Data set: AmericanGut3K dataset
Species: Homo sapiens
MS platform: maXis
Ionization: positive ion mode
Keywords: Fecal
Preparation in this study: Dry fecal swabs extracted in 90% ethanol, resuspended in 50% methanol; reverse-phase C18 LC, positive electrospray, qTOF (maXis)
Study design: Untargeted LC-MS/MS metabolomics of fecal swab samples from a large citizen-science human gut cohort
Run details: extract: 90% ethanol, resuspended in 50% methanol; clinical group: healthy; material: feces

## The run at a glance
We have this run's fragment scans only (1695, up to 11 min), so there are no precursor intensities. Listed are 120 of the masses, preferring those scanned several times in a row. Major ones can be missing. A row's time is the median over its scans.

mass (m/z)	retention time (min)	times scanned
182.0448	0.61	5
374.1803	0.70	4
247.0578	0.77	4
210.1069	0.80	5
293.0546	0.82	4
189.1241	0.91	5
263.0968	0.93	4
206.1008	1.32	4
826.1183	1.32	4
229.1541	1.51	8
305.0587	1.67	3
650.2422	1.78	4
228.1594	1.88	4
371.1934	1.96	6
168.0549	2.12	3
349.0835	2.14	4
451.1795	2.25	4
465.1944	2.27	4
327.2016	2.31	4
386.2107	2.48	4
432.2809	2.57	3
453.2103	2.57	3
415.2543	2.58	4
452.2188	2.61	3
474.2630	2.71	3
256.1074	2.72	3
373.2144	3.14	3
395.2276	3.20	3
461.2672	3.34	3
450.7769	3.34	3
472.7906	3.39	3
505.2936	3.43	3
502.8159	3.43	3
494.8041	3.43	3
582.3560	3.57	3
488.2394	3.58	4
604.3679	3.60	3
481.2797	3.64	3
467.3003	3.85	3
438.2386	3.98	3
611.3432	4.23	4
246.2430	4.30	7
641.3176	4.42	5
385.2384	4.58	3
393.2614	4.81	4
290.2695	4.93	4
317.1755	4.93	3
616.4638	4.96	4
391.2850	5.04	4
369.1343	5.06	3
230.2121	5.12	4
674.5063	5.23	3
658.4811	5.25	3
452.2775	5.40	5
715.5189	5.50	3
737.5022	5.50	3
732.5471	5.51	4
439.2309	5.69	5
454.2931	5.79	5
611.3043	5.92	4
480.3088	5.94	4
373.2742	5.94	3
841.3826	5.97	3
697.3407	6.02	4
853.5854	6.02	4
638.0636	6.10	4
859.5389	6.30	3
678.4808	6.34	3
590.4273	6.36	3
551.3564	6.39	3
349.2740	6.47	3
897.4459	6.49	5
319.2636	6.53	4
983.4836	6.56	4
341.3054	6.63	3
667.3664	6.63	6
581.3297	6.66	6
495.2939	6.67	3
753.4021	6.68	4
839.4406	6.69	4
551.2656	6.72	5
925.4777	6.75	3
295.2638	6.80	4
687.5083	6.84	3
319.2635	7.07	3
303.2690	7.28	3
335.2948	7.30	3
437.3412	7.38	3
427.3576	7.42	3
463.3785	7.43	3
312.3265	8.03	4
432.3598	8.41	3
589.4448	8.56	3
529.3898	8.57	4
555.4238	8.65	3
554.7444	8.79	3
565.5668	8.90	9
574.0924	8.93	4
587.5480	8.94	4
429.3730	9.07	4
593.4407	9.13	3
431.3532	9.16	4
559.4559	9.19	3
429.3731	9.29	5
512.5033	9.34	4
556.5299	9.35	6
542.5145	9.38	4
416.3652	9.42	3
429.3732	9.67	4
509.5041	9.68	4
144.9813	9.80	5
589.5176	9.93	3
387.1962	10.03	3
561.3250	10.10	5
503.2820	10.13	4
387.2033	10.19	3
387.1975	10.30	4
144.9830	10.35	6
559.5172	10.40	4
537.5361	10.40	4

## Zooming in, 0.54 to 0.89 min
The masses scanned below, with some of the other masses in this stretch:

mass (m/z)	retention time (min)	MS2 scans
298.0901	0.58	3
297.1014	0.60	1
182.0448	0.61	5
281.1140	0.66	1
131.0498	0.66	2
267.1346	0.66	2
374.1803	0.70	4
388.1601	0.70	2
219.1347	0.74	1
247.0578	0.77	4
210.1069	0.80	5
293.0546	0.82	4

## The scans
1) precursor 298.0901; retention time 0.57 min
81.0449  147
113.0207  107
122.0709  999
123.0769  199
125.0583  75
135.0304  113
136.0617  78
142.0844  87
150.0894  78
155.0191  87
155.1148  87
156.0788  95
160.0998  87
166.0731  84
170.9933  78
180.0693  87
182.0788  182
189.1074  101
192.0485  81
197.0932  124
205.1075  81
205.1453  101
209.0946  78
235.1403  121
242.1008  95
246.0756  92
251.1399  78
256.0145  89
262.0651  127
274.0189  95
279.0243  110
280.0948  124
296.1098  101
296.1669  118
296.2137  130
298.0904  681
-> Tentative composition C11H17NNaO7+. This ion alone may not settle the call.

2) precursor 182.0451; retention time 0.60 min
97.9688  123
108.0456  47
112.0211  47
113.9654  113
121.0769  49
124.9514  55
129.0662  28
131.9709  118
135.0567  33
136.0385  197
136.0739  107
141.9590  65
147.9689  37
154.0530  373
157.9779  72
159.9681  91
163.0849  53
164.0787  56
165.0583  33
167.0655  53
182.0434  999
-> Tentative composition C8H8NO4+. This scan alone may not settle the call.

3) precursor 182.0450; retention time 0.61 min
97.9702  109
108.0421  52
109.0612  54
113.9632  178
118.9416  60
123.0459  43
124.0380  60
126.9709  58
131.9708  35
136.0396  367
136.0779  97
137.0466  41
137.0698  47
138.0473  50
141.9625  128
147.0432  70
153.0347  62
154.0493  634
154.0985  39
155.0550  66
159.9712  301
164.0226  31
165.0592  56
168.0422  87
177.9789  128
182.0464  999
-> Losses from the precursor: CO to 154.0493, CH2O2 to 136.0396.

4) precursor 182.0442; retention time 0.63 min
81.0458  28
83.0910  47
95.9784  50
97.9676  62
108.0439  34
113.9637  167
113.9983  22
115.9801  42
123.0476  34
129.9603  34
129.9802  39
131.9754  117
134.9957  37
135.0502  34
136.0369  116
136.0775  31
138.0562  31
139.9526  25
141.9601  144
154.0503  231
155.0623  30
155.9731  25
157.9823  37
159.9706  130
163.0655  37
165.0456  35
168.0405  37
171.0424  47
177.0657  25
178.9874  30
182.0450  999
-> Ion C8H8NO4+, likely [M+H]+ of C8H7NO4; structure open.

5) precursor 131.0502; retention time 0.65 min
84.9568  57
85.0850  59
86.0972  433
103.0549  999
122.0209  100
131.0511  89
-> Losses from the precursor: CO to 103.0549. Low-mass fragments fit 103.0549 C8H7+.

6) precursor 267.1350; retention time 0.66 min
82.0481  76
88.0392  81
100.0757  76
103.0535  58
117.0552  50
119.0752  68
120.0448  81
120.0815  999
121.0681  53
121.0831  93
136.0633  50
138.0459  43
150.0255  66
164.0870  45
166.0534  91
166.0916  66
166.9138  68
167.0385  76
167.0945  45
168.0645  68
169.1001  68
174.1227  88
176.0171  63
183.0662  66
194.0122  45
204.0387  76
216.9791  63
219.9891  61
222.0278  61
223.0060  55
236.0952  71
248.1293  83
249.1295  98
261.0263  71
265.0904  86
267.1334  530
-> Ion C13H19N2O4+, likely [M+H]+ of C13H18N2O4; structure open. Likely class: Carboxylic acids and derivatives. This scan alone may not settle the call.
Assigned peaks:
  m/z 267.1334 C13H19N2O4+ (precursor)
  m/z 168.0645 C8H10NO3+ loss of C5H9NO
  m/z 120.0815 C8H10N+ loss of C5H9NO4
  m/z 120.0448 C7H6NO+ loss of C6H13NO3
  m/z 117.0552 C5H9O3+ loss of C8H10N2O
  m/z 103.0535 C8H7+ loss of C5H12N2O4
  m/z 100.0757 C5H10NO+ loss of C8H9NO3
  m/z 88.0392 C3H6NO2+ loss of C10H13NO2

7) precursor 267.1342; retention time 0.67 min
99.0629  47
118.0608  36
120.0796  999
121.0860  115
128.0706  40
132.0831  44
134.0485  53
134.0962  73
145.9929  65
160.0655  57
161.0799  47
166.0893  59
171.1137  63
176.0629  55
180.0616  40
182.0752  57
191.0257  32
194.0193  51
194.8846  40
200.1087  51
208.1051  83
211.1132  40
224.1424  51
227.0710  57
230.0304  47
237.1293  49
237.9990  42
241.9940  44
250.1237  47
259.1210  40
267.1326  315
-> Ion C13H19N2O4+, likely [M+H]+ of C13H18N2O4; structure open. Likely class: Carboxylic acids and derivatives.
Assigned peaks:
  m/z 267.1326 C13H19N2O4+ (precursor)
  m/z 161.0799 C7H13O4+ loss of C6H6N2
  m/z 134.0962 C9H12N+ loss of C4H7NO4
  m/z 128.0706 C6H10NO2+ loss of C7H9NO2
  m/z 121.0860 C5H13O3+ loss of C8H6N2O
  m/z 120.0796 C8H10N+ loss of C5H9NO4

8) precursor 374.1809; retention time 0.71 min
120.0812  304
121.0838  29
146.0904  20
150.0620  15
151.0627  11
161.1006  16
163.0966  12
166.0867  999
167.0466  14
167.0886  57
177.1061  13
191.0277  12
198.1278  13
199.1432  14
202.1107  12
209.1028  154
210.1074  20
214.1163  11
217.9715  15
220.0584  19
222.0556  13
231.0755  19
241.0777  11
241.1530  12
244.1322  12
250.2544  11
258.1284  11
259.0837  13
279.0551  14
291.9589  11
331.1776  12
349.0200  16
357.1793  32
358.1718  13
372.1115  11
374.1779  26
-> Low-mass fragments fit 166.0867 C9H12NO2+, 120.0812 C8H10N+. Often a marker: 120.0812 (phenylalanine immonium); isomers are possible.

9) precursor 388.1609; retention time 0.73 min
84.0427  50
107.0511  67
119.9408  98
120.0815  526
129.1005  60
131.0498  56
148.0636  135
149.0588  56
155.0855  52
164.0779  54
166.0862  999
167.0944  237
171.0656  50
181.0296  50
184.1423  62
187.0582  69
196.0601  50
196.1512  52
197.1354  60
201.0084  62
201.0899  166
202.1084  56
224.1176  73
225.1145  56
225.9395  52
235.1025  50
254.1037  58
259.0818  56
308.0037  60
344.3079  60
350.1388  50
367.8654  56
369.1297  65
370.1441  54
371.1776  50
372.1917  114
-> Low-mass fragments fit 155.0855 C12H11+, 120.0815 C8H10N+. Often a marker: 120.0815 (phenylalanine immonium); isomers are possible.

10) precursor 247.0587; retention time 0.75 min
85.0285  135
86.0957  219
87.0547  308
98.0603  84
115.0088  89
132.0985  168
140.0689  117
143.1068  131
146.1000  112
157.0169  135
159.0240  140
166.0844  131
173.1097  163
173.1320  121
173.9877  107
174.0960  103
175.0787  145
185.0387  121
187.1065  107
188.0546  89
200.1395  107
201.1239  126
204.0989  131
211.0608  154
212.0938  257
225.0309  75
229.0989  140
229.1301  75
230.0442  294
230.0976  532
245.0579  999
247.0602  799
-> Low-mass fragments fit 98.0603 C5H8NO+, 87.0547 C3H7N2O+, 86.0957 C5H12N+, 85.0285 C4H5O2+. Often a marker: 86.0957 (leucine or isoleucine immonium); isomers are possible.

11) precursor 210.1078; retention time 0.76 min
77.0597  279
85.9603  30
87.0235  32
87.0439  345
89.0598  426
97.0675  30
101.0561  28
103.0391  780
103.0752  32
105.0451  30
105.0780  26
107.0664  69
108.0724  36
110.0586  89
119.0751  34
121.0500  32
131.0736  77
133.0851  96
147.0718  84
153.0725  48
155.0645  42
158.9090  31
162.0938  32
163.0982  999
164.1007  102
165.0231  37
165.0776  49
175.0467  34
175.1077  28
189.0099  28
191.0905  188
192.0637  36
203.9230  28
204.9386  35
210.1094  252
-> Low-mass fragments fit 103.0391 C4H7O3+, 77.0597 C3H9O2+.

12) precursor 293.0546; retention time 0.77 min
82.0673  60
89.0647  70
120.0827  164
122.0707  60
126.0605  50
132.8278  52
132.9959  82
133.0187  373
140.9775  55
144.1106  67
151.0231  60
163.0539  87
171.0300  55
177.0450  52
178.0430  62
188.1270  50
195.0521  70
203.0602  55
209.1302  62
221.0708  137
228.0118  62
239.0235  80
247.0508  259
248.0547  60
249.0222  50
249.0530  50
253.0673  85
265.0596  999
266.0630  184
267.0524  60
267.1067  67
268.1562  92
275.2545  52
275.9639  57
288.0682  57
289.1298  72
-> Tentative composition C16H9N2O4+.
Assigned peaks:
  m/z 265.0596 C15H9N2O3+ loss of CO
  m/z 221.0708 C14H9N2O+ loss of C2O3
  m/z 163.0539 C13H7+ loss of C3H2N2O4

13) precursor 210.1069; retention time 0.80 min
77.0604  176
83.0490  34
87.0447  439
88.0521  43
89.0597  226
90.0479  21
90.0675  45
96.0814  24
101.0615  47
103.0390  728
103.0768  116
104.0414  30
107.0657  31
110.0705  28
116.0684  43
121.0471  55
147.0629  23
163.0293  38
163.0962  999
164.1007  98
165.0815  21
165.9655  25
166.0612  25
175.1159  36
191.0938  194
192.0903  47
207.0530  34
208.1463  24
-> Low-mass fragments fit 103.0390 C4H7O3+.

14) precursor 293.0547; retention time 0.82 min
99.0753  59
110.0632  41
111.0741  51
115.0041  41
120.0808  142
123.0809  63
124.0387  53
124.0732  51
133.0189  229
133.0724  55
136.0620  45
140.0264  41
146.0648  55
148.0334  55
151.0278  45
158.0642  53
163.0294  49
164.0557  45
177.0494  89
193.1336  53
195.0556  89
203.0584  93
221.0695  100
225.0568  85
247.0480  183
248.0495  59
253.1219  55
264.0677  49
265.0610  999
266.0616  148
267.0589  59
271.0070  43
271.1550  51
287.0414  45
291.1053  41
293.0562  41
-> Tentative composition C16H9N2O4+. This scan alone may not settle the call.
Assigned peaks:
  m/z 293.0562 C16H9N2O4+ (precursor)
  m/z 265.0610 C15H9N2O3+ loss of CO
  m/z 221.0695 C14H9N2O+ loss of C2O3
  m/z 195.0556 C12H7N2O+ loss of C4H2O3

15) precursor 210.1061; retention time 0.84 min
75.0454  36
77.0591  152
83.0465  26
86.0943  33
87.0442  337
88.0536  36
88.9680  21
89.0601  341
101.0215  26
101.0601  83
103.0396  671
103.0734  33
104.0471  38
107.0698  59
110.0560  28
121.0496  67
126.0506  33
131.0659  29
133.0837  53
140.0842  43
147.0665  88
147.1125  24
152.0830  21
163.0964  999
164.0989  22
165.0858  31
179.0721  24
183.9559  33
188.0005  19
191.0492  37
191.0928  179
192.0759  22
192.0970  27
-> Low-mass fragments fit 107.0698 C4H11O3+, 77.0591 C3H9O2+.

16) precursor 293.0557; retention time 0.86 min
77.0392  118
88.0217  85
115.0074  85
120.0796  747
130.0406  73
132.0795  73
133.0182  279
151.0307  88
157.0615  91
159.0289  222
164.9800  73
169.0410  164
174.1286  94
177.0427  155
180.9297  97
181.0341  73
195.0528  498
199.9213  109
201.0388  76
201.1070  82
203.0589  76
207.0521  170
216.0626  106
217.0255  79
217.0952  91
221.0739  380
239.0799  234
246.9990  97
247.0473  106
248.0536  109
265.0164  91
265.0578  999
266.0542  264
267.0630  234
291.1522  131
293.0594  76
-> Tentative composition C16H9N2O4+. This scan alone may not settle the call. Much of the strong signal is not assigned to this ion.

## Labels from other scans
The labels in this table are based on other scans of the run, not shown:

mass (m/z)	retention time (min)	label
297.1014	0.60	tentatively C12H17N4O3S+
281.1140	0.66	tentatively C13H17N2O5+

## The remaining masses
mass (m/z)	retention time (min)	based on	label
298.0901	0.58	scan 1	tentatively C11H17NNaO7+
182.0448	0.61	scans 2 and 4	probably C8H7NO4 [M+H]+
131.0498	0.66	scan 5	no label
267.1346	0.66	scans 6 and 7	probably C13H18N2O4 [M+H]+
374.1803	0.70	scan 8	no label
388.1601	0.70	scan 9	no label
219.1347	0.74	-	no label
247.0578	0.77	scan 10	no label
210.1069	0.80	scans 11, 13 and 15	no label
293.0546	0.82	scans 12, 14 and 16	tentatively C16H9N2O4+